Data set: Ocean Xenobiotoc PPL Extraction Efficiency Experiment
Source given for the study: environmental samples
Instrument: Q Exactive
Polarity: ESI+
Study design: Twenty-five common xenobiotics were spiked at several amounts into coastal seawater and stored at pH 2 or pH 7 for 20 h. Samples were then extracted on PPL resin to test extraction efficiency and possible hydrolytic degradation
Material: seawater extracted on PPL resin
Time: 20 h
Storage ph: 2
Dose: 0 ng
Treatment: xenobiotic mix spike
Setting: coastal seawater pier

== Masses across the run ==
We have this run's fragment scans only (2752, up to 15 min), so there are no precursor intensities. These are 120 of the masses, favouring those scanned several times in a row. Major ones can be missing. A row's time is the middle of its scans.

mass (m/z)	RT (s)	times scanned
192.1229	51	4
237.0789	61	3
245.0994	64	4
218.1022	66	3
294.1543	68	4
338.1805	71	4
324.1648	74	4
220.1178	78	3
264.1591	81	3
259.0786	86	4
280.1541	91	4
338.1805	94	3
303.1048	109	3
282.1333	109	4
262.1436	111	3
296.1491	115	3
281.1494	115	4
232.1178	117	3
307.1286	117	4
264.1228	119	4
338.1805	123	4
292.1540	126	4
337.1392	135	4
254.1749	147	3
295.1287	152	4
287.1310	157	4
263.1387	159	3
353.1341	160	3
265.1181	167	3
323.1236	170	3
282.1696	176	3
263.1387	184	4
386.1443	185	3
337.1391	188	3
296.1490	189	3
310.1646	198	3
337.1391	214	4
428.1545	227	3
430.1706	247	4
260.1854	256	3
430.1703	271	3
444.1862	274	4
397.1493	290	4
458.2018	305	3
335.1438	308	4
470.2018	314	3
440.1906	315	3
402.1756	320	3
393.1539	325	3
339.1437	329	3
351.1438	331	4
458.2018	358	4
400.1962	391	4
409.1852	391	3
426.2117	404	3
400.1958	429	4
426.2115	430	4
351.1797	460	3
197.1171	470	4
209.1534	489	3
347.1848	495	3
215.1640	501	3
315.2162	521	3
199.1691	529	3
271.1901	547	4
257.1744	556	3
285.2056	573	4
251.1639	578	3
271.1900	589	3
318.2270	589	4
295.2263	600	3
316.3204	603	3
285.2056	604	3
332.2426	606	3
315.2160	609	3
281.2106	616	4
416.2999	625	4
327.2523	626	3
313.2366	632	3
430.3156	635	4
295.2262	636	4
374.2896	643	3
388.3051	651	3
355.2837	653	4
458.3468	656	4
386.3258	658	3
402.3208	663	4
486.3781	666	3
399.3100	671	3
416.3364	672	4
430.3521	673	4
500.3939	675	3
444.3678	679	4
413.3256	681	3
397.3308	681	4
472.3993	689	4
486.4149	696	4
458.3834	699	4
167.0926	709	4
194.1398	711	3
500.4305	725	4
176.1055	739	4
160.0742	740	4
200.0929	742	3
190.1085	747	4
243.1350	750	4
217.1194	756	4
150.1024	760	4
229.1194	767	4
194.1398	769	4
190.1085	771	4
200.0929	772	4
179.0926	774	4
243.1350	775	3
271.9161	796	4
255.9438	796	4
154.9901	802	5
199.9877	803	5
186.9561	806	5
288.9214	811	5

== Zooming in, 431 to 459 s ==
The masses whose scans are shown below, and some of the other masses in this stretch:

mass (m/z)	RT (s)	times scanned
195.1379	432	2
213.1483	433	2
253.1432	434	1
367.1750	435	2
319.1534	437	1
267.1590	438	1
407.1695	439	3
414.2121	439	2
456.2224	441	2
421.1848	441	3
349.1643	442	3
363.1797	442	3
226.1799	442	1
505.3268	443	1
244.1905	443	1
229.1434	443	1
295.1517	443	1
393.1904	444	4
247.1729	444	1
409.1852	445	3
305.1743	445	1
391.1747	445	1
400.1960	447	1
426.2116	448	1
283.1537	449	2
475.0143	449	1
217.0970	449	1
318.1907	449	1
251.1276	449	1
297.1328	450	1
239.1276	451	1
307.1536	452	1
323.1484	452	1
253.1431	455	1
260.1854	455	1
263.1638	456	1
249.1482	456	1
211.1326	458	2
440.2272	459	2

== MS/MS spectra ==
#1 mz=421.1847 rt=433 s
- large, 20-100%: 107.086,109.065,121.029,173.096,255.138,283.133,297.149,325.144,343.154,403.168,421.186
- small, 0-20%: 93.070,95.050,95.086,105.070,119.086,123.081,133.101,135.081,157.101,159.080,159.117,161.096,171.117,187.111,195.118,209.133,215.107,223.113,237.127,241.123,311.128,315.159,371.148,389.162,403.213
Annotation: Tentative composition C22H29O8+. May be an in-source fragment. Confidence 0.54.
Fragment ions: 93.070 = C7H9+; 95.050 = C6H7O+; 95.086 = C7H11+; 105.070 = C8H9+; 107.086 = C8H11+; 109.065 = C7H9O+; 119.086 = C9H11+; 121.029 = C7H5O2+; 123.081 = C8H11O+; 135.081 = C9H11O+; 157.101 = C12H13+; 159.080 = C11H11O+; 159.117 = C12H15+; 161.096 = C11H13O+; 171.117 = C13H15+; 173.096 = C12H13O+; 187.111 = C13H15O+; 195.118 = C15H15+; 209.133 = C16H17+; 215.107 = C14H15O2+; 223.113 = C16H15O+ loss of C6H14O7; 237.127 = C17H17O+ loss of C5H12O7; 241.123 = C16H17O2+ loss of C6H12O6; 255.138 = C17H19O2+ loss of C5H10O6; 283.133 = C18H19O3+ loss of C4H10O5; 297.149 = C19H21O3+ loss of C3H8O5; 311.128 = C19H19O4+; 325.144 = C20H21O4+; 343.154 = C20H23O5+ loss of C2H6O3; 421.186 = C22H29O8+ precursor

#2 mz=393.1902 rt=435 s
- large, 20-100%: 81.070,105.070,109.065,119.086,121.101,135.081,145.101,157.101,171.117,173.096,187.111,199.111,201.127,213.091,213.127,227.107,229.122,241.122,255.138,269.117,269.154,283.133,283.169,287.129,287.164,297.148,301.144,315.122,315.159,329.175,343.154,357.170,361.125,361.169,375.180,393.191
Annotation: Ion C21H29O7+, likely [M+H]+ of C21H28O7; structure open. Confidence 0.85.
Fragment ions: 81.070 = C6H9+; 105.070 = C8H9+; 109.065 = C7H9O+; 119.086 = C9H11+; 121.101 = C9H13+; 135.081 = C9H11O+; 145.101 = C11H13+; 157.101 = C12H13+; 171.117 = C13H15+; 173.096 = C12H13O+; 187.111 = C13H15O+; 199.111 = C14H15O+ loss of C7H14O6; 201.127 = C14H17O+ loss of C7H12O6; 213.091 = C14H13O2+ loss of C7H16O5; 227.107 = C15H15O2+ loss of C6H14O5; 229.122 = C15H17O2+ loss of C6H12O5; 241.122 = C16H17O2+ loss of C5H12O5; 255.138 = C17H19O2+ loss of C4H10O5; 269.154 = C18H21O2+ loss of C3H8O5; 283.133 = C18H19O3+; 283.169 = C19H23O2+ loss of C2H6O5; 287.129 = C17H19O4+ loss of C4H10O3; 297.148 = C19H21O3+; 301.144 = C18H21O4+ loss of C3H8O3; 315.122 = C18H19O5+; 315.159 = C19H23O4+ loss of C2H6O3; 329.175 = C20H25O4+ loss of CH2O2 + H2O; 343.154 = C20H23O5+; 357.170 = C21H25O5+ loss of 2 H2O; 393.191 = C21H29O7+ precursor

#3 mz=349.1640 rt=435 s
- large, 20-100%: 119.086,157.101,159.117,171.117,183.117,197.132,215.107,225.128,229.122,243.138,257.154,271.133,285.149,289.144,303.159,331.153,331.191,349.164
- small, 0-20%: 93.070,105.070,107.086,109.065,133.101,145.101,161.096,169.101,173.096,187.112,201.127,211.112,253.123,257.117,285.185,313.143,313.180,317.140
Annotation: Ion C19H25O6+, likely [M+H]+ of C19H24O6; structure open. Confidence 0.87.
Fragment ions: 93.070 = C7H9+; 105.070 = C8H9+; 107.086 = C8H11+; 109.065 = C7H9O+; 119.086 = C9H11+; 145.101 = C11H13+; 157.101 = C12H13+ loss of C7H12O6; 159.117 = C12H15+ loss of C7H10O6; 161.096 = C11H13O+ loss of C8H12O5; 169.101 = C13H13+ loss of C6H12O6; 171.117 = C13H15+ loss of C6H10O6; 173.096 = C12H13O+ loss of C7H12O5; 183.117 = C14H15+ loss of C5H10O6; 187.112 = C13H15O+ loss of C6H10O5; 197.132 = C15H17+ loss of C4H8O6; 201.127 = C14H17O+ loss of C5H8O5; 211.112 = C15H15O+ loss of C4H10O5; 215.107 = C14H15O2+ loss of C5H10O4; 225.128 = C16H17O+ loss of C3H8O5; 229.122 = C15H17O2+ loss of C4H8O4; 243.138 = C16H19O2+ loss of C3H6O4; 253.123 = C17H17O2+; 257.117 = C16H17O3+ loss of C3H8O3; 257.154 = C17H21O2+ loss of C2H4O4; 271.133 = C17H19O3+ loss of C2H6O3; 285.149 = C18H21O3+ loss of CH2O2 + H2O; 289.144 = C17H21O4+ loss of C2H4O2; 303.159 = C18H23O4+ loss of CH2O2; 317.140 = C18H21O5+ loss of CH4O; 349.164 = C19H25O6+ precursor

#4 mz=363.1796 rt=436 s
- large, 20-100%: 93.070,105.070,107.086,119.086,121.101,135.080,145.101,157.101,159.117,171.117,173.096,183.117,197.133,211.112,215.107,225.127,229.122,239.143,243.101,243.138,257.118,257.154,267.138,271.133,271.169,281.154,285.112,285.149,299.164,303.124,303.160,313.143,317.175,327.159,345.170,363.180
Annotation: Ion formula C20H27O6+; adduct and structure open. Confidence 1.00.
Fragment ions: 93.070 = C7H9+; 105.070 = C8H9+; 107.086 = C8H11+; 119.086 = C9H11+; 121.101 = C9H13+; 135.080 = C9H11O+; 145.101 = C11H13+; 157.101 = C12H13+; 159.117 = C12H15+; 171.117 = C13H15+ loss of C7H12O6; 173.096 = C12H13O+ loss of C8H14O5; 183.117 = C14H15+ loss of C6H12O6; 197.133 = C15H17+ loss of C5H10O6; 211.112 = C15H15O+ loss of C5H12O5; 215.107 = C14H15O2+ loss of C6H12O4; 225.127 = C16H17O+ loss of C4H10O5; 229.122 = C15H17O2+ loss of C5H10O4; 239.143 = C17H19O+ loss of C3H8O5; 243.101 = C15H15O3+ loss of C5H12O3; 257.118 = C16H17O3+ loss of C4H10O3; 257.154 = C17H21O2+ loss of C3H6O4; 267.138 = C18H19O2+; 271.133 = C17H19O3+ loss of C3H8O3; 271.169 = C18H23O2+ loss of C2H4O4; 281.154 = C19H21O2+; 285.112 = C17H17O4+; 285.149 = C18H21O3+ loss of C2H6O3; 299.164 = C19H23O3+ loss of CH2O2 + H2O; 303.124 = C17H19O5+ loss of C3H8O; 303.160 = C18H23O4+ loss of C2H4O2; 313.143 = C19H21O4+; 317.175 = C19H25O4+ loss of CH2O2; 327.159 = C20H23O4+ loss of 2 H2O; 345.170 = C20H25O5+ loss of H2O; 363.180 = C20H27O6+ precursor

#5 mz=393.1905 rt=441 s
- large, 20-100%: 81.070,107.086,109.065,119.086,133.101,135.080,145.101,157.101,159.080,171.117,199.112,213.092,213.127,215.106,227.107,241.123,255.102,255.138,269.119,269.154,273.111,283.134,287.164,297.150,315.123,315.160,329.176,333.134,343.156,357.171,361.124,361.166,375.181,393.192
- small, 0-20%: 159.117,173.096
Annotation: Ion C21H29O7+, likely [M+H]+ of C21H28O7; structure open. Confidence 0.75.
Fragment ions: 81.070 = C6H9+; 107.086 = C8H11+; 109.065 = C7H9O+; 119.086 = C9H11+; 135.080 = C9H11O+; 145.101 = C11H13+; 157.101 = C12H13+; 159.080 = C11H11O+; 159.117 = C12H15+; 171.117 = C13H15+; 173.096 = C12H13O+; 199.112 = C14H15O+ loss of C7H14O6; 213.092 = C14H13O2+ loss of C7H16O5; 213.127 = C15H17O+ loss of C6H12O6; 215.106 = C14H15O2+ loss of C7H14O5; 227.107 = C15H15O2+ loss of C6H14O5; 241.123 = C16H17O2+ loss of C5H12O5; 255.138 = C17H19O2+ loss of C4H10O5; 269.154 = C18H21O2+ loss of C3H8O5; 283.134 = C18H19O3+; 287.164 = C18H23O3+ loss of C3H6O4; 297.150 = C19H21O3+; 315.123 = C18H19O5+; 315.160 = C19H23O4+ loss of C2H6O3; 329.176 = C20H25O4+ loss of CH2O2 + H2O; 333.134 = C18H21O6+ loss of C3H8O; 357.171 = C21H25O5+ loss of 2 H2O; 361.166 = C20H25O6+ loss of CH4O; 375.181 = C21H27O6+ loss of H2O; 393.192 = C21H29O7+ precursor

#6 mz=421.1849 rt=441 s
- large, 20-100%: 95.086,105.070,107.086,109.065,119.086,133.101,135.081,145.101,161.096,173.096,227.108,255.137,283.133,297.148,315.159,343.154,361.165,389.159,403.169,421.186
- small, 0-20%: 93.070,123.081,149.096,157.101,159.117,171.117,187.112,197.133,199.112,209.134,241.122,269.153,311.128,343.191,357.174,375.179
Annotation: Ion C22H29O8+, likely [M+H]+ of C22H28O8; structure open. Confidence 0.83.
Fragment ions: 93.070 = C7H9+; 95.086 = C7H11+; 105.070 = C8H9+; 107.086 = C8H11+; 109.065 = C7H9O+; 119.086 = C9H11+; 123.081 = C8H11O+; 135.081 = C9H11O+; 145.101 = C11H13+; 149.096 = C10H13O+; 157.101 = C12H13+; 159.117 = C12H15+; 161.096 = C11H13O+; 171.117 = C13H15+; 173.096 = C12H13O+; 187.112 = C13H15O+; 197.133 = C15H17+; 199.112 = C14H15O+; 209.134 = C16H17+; 227.108 = C15H15O2+ loss of C7H14O6; 241.122 = C16H17O2+ loss of C6H12O6; 283.133 = C18H19O3+ loss of C4H10O5; 297.148 = C19H21O3+ loss of C3H8O5; 311.128 = C19H19O4+; 315.159 = C19H23O4+ loss of C3H6O4; 343.191 = C21H27O4+ loss of CH2O4; 361.165 = C20H25O6+ loss of C2H4O2; 421.186 = C22H29O8+ precursor

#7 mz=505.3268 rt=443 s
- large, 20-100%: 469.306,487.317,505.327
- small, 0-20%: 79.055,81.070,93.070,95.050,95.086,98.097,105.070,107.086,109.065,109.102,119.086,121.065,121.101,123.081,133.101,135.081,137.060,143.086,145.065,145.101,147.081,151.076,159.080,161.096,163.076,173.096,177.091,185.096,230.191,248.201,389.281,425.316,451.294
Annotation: Ion C28H45N2O6+, likely [M+H]+ of C28H44N2O6; structure open. Confidence 0.88.
Fragment ions: 98.097 = C6H12N+; 159.080 = C11H11O+; 177.091 = C11H13O2+; 389.281 = C23H37N2O3+ loss of C5H8O3; 487.317 = C28H43N2O5+ loss of H2O; 505.327 = C28H45N2O6+ precursor

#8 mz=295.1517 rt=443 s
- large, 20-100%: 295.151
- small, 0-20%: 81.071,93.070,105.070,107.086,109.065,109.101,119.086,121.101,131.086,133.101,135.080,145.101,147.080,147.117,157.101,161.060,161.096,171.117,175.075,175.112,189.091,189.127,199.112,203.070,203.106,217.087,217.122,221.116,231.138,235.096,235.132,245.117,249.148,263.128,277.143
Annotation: Tentative composition C14H24NaO5+. This ion alone may not settle the call. Confidence 0.80.
Fragment ions: 81.071 = C6H9+; 93.070 = C7H9+; 105.070 = C8H9+; 107.086 = C8H11+ loss of C6H13NaO5; 109.065 = C7H9O+ loss of C7H15NaO4; 109.101 = C8H13+ loss of C6H11NaO5; 119.086 = C9H11+; 121.101 = C9H13+ loss of C5H11NaO5; 131.086 = C10H11+; 135.080 = C9H11O+; 145.101 = C11H13+; 147.080 = C10H11O+; 147.117 = C11H15+; 157.101 = C12H13+; 161.060 = C10H9O2+; 161.096 = C11H13O+; 171.117 = C13H15+; 175.075 = C11H11O2+; 175.112 = C12H15O+; 189.091 = C12H13O2+; 189.127 = C13H17O+; 199.112 = C14H15O+; 217.122 = C14H17O2+; 221.116 = C11H18NaO3+ loss of C3H6O2; 249.148 = C13H22NaO3+ loss of CH2O2; 295.151 = C14H24NaO5+ precursor

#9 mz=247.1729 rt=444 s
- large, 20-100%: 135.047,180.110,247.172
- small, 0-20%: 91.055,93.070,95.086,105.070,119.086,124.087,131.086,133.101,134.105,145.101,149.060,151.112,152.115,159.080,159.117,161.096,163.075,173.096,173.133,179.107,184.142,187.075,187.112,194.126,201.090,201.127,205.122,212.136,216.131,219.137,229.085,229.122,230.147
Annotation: Tentative composition C12H24NO4+. What was isolated is the M+1 isotope of that ion.

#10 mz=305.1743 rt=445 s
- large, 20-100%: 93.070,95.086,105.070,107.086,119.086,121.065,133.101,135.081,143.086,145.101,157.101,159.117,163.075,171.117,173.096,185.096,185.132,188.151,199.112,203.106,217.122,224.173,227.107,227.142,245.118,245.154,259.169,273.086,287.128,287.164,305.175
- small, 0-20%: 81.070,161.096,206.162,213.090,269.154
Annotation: Ion formula C18H25O4+; adduct and structure open. Confidence 0.99.
Fragment ions: 81.070 = C6H9+; 93.070 = C7H9+; 95.086 = C7H11+; 105.070 = C8H9+; 107.086 = C8H11+ loss of C10H14O4; 119.086 = C9H11+ loss of C9H14O4; 121.065 = C8H9O+ loss of C10H16O3; 135.081 = C9H11O+ loss of C9H14O3; 143.086 = C11H11+ loss of C7H14O4; 145.101 = C11H13+ loss of C7H12O4; 157.101 = C12H13+ loss of C6H12O4; 159.117 = C12H15+ loss of C6H10O4; 161.096 = C11H13O+ loss of C7H12O3; 163.075 = C10H11O2+ loss of C8H14O2; 171.117 = C13H15+ loss of C5H10O4; 173.096 = C12H13O+ loss of C6H12O3; 185.096 = C13H13O+ loss of C5H12O3; 185.132 = C14H17+ loss of C4H8O4; 199.112 = C14H15O+ loss of C4H10O3; 203.106 = C13H15O2+ loss of C5H10O2; 217.122 = C14H17O2+ loss of C4H8O2; 227.107 = C15H15O2+; 245.118 = C15H17O3+ loss of C3H8O; 245.154 = C16H21O2+ loss of C2H4O2; 259.169 = C17H23O2+ loss of CH2O2; 269.154 = C18H21O2+ loss of 2 H2O; 287.164 = C18H23O3+ loss of H2O; 305.175 = C18H25O4+ precursor
Chance of each structure for C18H24O4 [M+H]+: CC1C2OC3(C)CC4(C=CC(=O)C(C)(CCC(=O)O)C24)CC13, p=8%; C=CCC1=C(C)C(O)(C=CC(C)=CC(=O)O)C(C)(C)CC1=O, p=7%; CC(C=CC1(O)C(C)=C(C2CC2)C(=O)CC1(C)C)=CC(=O)O, p=5%; CC1=CC(=O)C(C)(CCC(=O)O)C2C3CC4CC12CC4(C)O3, p=3%; none of these, p=77%

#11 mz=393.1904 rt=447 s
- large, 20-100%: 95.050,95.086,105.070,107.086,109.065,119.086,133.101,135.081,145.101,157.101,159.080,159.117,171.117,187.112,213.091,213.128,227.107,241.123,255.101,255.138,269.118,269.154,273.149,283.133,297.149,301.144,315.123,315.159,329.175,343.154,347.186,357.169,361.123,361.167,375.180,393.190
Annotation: Ion C21H29O7+, likely [M+H]+ of C21H28O7; structure open. Confidence 0.75.
Fragment ions: 95.050 = C6H7O+; 95.086 = C7H11+; 105.070 = C8H9+; 107.086 = C8H11+; 109.065 = C7H9O+; 119.086 = C9H11+; 135.081 = C9H11O+; 145.101 = C11H13+; 157.101 = C12H13+; 159.080 = C11H11O+; 159.117 = C12H15+; 171.117 = C13H15+; 187.112 = C13H15O+; 213.091 = C14H13O2+ loss of C7H16O5; 213.128 = C15H17O+ loss of C6H12O6; 227.107 = C15H15O2+ loss of C6H14O5; 241.123 = C16H17O2+ loss of C5H12O5; 255.138 = C17H19O2+ loss of C4H10O5; 269.154 = C18H21O2+ loss of C3H8O5; 273.149 = C17H21O3+ loss of C4H8O4; 283.133 = C18H19O3+; 297.149 = C19H21O3+; 301.144 = C18H21O4+ loss of C3H8O3; 315.123 = C18H19O5+; 315.159 = C19H23O4+ loss of C2H6O3; 329.175 = C20H25O4+ loss of CH2O2 + H2O; 343.154 = C20H23O5+; 347.186 = C20H27O5+ loss of CH2O2; 393.190 = C21H29O7+ precursor

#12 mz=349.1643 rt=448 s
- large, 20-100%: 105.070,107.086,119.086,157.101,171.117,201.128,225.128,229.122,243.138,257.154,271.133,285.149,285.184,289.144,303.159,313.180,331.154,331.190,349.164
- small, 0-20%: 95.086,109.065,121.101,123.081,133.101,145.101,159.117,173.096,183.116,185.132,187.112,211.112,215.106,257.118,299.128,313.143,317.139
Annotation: Ion formula C19H25O6+; adduct and structure open. Confidence 1.00.
Fragment ions: 95.086 = C7H11+; 105.070 = C8H9+; 107.086 = C8H11+; 109.065 = C7H9O+; 119.086 = C9H11+; 121.101 = C9H13+; 123.081 = C8H11O+; 145.101 = C11H13+; 157.101 = C12H13+ loss of C7H12O6; 159.117 = C12H15+ loss of C7H10O6; 171.117 = C13H15+ loss of C6H10O6; 173.096 = C12H13O+ loss of C7H12O5; 183.116 = C14H15+ loss of C5H10O6; 185.132 = C14H17+ loss of C5H8O6; 187.112 = C13H15O+ loss of C6H10O5; 201.128 = C14H17O+ loss of C5H8O5; 211.112 = C15H15O+ loss of C4H10O5; 215.106 = C14H15O2+ loss of C5H10O4; 225.128 = C16H17O+ loss of C3H8O5; 257.118 = C16H17O3+ loss of C3H8O3; 257.154 = C17H21O2+ loss of C2H4O4; 271.133 = C17H19O3+ loss of C2H6O3; 285.149 = C18H21O3+ loss of CH2O2 + H2O; 289.144 = C17H21O4+ loss of C2H4O2; 299.128 = C18H19O4+; 303.159 = C18H23O4+ loss of CH2O2; 313.143 = C19H21O4+ loss of 2 H2O; 317.139 = C18H21O5+ loss of CH4O; 349.164 = C19H25O6+ precursor

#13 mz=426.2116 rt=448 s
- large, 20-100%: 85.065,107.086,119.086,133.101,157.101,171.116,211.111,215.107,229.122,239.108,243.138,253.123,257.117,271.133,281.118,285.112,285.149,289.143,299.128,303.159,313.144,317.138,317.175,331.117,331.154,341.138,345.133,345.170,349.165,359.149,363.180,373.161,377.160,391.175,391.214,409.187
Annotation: Ion C21H32NO8+, likely [M+NH4]+ of C21H28O8; structure open. Confidence 0.95.
Fragment ions: 85.065 = C5H9O+; 107.086 = C8H11+; 119.086 = C9H11+; 157.101 = C12H13+; 171.116 = C13H15+; 211.111 = C15H15O+; 215.107 = C14H15O2+; 229.122 = C15H17O2+ loss of C6H15NO6; 243.138 = C16H19O2+ loss of C5H13NO6; 281.118 = C18H17O3+; 285.149 = C18H21O3+; 289.143 = C17H21O4+ loss of C4H11NO4; 299.128 = C18H19O4+; 303.159 = C18H23O4+ loss of C3H9NO4; 313.144 = C19H21O4+; 317.138 = C18H21O5+; 317.175 = C19H25O4+ loss of C2H7NO4; 331.154 = C19H23O5+; 345.170 = C20H25O5+; 349.165 = C19H25O6+ loss of C2H7NO2; 359.149 = C20H23O6+; 363.180 = C20H27O6+ loss of CH5NO2; 377.160 = C20H25O7+; 409.187 = C21H29O8+ loss of NH3

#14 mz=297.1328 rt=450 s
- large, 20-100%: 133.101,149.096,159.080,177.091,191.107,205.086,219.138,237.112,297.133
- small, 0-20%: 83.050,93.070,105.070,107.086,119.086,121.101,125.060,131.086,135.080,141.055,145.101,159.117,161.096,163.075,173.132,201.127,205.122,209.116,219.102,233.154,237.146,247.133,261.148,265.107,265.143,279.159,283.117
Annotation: Ion C15H21O6+, likely [M+H]+ of C15H20O6; structure open. Confidence 0.93.
Fragment ions: 83.050 = C5H7O+; 93.070 = C7H9+; 105.070 = C8H9+ loss of C7H12O6; 107.086 = C8H11+ loss of C7H10O6; 119.086 = C9H11+ loss of C6H10O6; 121.101 = C9H13+ loss of C6H8O6; 125.060 = C7H9O2+ loss of C8H12O4; 131.086 = C10H11+ loss of C5H10O6; 135.080 = C9H11O+ loss of C6H10O5; 141.055 = C7H9O3+ loss of C8H12O3; 145.101 = C11H13+ loss of C4H8O6; 149.096 = C10H13O+ loss of C5H8O5; 159.080 = C11H11O+ loss of C4H10O5; 159.117 = C12H15+ loss of C3H6O6; 161.096 = C11H13O+ loss of C4H8O5; 163.075 = C10H11O2+ loss of C5H10O4; 173.132 = C13H17+ loss of C2H4O6; 177.091 = C11H13O2+ loss of C4H8O4; 191.107 = C12H15O2+ loss of C3H6O4; 201.127 = C14H17O+ loss of CH4O5; 205.086 = C12H13O3+ loss of C3H8O3; 219.102 = C13H15O3+ loss of C2H6O3; 219.138 = C14H19O2+ loss of CH2O4; 265.107 = C14H17O5+ loss of CH4O; 283.117 = C14H19O6+ loss of CH2; 297.133 = C15H21O6+ precursor

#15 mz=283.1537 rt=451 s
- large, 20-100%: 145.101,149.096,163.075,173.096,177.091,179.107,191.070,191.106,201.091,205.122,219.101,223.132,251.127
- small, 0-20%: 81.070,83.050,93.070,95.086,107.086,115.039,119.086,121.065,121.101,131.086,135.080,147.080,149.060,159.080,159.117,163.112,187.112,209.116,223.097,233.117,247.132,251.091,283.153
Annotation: Ion C15H23O5+, likely [M+H]+ of C15H22O5; structure open. Confidence 0.91.
Fragment ions: 81.070 = C6H9+; 83.050 = C5H7O+; 93.070 = C7H9+ loss of C8H14O5; 95.086 = C7H11+ loss of C8H12O5; 107.086 = C8H11+ loss of C7H12O5; 115.039 = C5H7O3+ loss of C10H16O2; 119.086 = C9H11+ loss of C6H12O5; 121.065 = C8H9O+ loss of C7H14O4; 121.101 = C9H13+ loss of C6H10O5; 131.086 = C10H11+ loss of C5H12O5; 135.080 = C9H11O+ loss of C6H12O4; 145.101 = C11H13+ loss of C4H10O5; 147.080 = C10H11O+ loss of C5H12O4; 149.060 = C9H9O2+ loss of C6H14O3; 149.096 = C10H13O+ loss of C5H10O4; 159.117 = C12H15+ loss of C3H8O5; 163.075 = C10H11O2+ loss of C5H12O3; 163.112 = C11H15O+ loss of C4H8O4; 173.096 = C12H13O+; 177.091 = C11H13O2+ loss of C4H10O3; 179.107 = C11H15O2+ loss of C4H8O3; 187.112 = C13H15O+; 191.106 = C12H15O2+ loss of C3H8O3; 201.091 = C13H13O2+; 205.122 = C13H17O2+ loss of C2H6O3; 219.101 = C13H15O3+; 223.097 = C12H15O4+ loss of C3H8O; 233.117 = C14H17O3+; 283.153 = C15H23O5+ precursor

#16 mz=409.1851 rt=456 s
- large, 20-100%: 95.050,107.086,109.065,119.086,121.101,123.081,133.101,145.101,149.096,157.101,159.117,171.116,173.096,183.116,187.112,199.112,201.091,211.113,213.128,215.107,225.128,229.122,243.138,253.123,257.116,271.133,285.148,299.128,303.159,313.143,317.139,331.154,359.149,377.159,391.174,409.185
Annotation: Comes out with scan 13, and the two masses fit one molecule, C21H28O8, as [M+NH4]+ there and [M+H]+ here. That would make the ion C21H29O8+.
Fragment ions: 95.050 = C6H7O+; 107.086 = C8H11+; 109.065 = C7H9O+; 119.086 = C9H11+; 121.101 = C9H13+; 123.081 = C8H11O+; 145.101 = C11H13+; 149.096 = C10H13O+; 157.101 = C12H13+; 159.117 = C12H15+; 171.116 = C13H15+; 173.096 = C12H13O+; 183.116 = C14H15+; 187.112 = C13H15O+; 199.112 = C14H15O+; 201.091 = C13H13O2+; 211.113 = C15H15O+ loss of C6H14O7; 213.128 = C15H17O+ loss of C6H12O7; 215.107 = C14H15O2+ loss of C7H14O6; 225.128 = C16H17O+ loss of C5H12O7; 229.122 = C15H17O2+ loss of C6H12O6; 243.138 = C16H19O2+ loss of C5H10O6; 271.133 = C17H19O3+ loss of C4H10O5; 285.148 = C18H21O3+ loss of C3H8O5; 299.128 = C18H19O4+; 303.159 = C18H23O4+ loss of C3H6O4; 317.139 = C18H21O5+ loss of C3H8O3; 409.185 = C21H29O8+ precursor

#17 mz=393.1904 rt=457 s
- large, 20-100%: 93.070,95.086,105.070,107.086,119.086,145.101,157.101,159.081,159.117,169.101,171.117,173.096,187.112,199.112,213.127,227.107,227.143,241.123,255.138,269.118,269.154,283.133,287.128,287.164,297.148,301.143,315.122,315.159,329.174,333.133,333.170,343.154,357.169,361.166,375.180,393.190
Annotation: Ion C21H29O7+, likely [M+H]+ of C21H28O7; structure open. Confidence 0.85.
Fragment ions: 93.070 = C7H9+; 95.086 = C7H11+; 105.070 = C8H9+; 107.086 = C8H11+; 119.086 = C9H11+; 145.101 = C11H13+; 157.101 = C12H13+; 159.081 = C11H11O+; 159.117 = C12H15+; 169.101 = C13H13+; 171.117 = C13H15+; 173.096 = C12H13O+; 187.112 = C13H15O+; 199.112 = C14H15O+ loss of C7H14O6; 213.127 = C15H17O+ loss of C6H12O6; 227.107 = C15H15O2+ loss of C6H14O5; 227.143 = C16H19O+ loss of C5H10O6; 241.123 = C16H17O2+ loss of C5H12O5; 255.138 = C17H19O2+ loss of C4H10O5; 269.154 = C18H21O2+ loss of C3H8O5; 283.133 = C18H19O3+; 287.128 = C17H19O4+ loss of C4H10O3; 287.164 = C18H23O3+ loss of C3H6O4; 297.148 = C19H21O3+; 315.159 = C19H23O4+ loss of C2H6O3; 333.170 = C19H25O5+ loss of C2H4O2; 343.154 = C20H23O5+; 361.166 = C20H25O6+ loss of CH4O; 393.190 = C21H29O7+ precursor

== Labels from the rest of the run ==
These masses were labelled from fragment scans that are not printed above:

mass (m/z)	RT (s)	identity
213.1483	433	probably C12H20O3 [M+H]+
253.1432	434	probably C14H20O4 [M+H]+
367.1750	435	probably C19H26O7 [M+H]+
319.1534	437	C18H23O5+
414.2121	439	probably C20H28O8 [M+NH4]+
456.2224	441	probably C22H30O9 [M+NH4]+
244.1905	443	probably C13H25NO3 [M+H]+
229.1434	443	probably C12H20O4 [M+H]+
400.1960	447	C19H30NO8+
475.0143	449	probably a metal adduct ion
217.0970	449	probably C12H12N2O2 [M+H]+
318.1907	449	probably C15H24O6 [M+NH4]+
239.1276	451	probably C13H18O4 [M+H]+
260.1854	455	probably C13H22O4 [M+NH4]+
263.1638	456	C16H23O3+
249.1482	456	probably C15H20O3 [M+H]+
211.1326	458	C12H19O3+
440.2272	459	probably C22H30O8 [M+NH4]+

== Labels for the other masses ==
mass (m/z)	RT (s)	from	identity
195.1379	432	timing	probably [M+H-H2O]+ of the molecule that gives 213.1483 (C12H20O3)
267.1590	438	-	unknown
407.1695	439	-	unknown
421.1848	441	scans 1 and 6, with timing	probably [M+H-H2O]+ of the molecule that gives 456.2224 (C22H30O9)
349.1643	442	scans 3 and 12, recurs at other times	probably C19H24O6 [M+H]+ (perhaps background, or a peak's tail)
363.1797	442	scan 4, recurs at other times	C20H27O6+ (perhaps background, or a peak's tail)
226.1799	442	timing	probably [M+H-H2O]+ of the molecule that gives 244.1905 (C13H25NO3)
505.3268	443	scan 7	probably C28H44N2O6 [M+H]+
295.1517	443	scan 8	tentatively C14H24NaO5+
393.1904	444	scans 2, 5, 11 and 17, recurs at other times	probably C21H28O7 [M+H]+ (perhaps background, or a peak's tail)
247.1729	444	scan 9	perhaps an isotope peak of C12H24NO4+
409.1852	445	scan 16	probably C21H28O8 [M+H]+
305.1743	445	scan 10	C18H25O4+
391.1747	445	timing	probably [M+H-H2O]+ of the molecule that gives 409.1852 (C21H28O8)
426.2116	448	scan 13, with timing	probably [M+NH4]+ of the molecule that gives 409.1852 (C21H28O8)
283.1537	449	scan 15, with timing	probably [M+H-H2O]+ of the molecule that gives 318.1907 (C15H24O6)
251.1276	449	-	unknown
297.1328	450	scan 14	probably C15H20O6 [M+H]+
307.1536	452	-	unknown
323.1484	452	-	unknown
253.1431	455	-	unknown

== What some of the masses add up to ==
- At 433 s, 2 masses probably come from one molecule, C12H20O3: 213.1483 [M+H]+ and 195.1379 [M+H-H2O]+.
- At 441 s, 2 masses probably come from one molecule, C22H30O9: 456.2224 [M+NH4]+ and 421.1848 [M+H-H2O]+.
- At 443 s, 2 masses probably come from one molecule, C13H25NO3: 244.1905 [M+H]+ and 226.1799 [M+H-H2O]+.
- At 445 s, 3 masses probably come from one molecule, C21H28O8: 409.1852 [M+H]+, 426.2116 [M+NH4]+ and 391.1747 [M+H-H2O]+.
- At 449 s, 2 masses probably come from one molecule, C15H24O6: 318.1907 [M+NH4]+ and 283.1537 [M+H-H2O]+.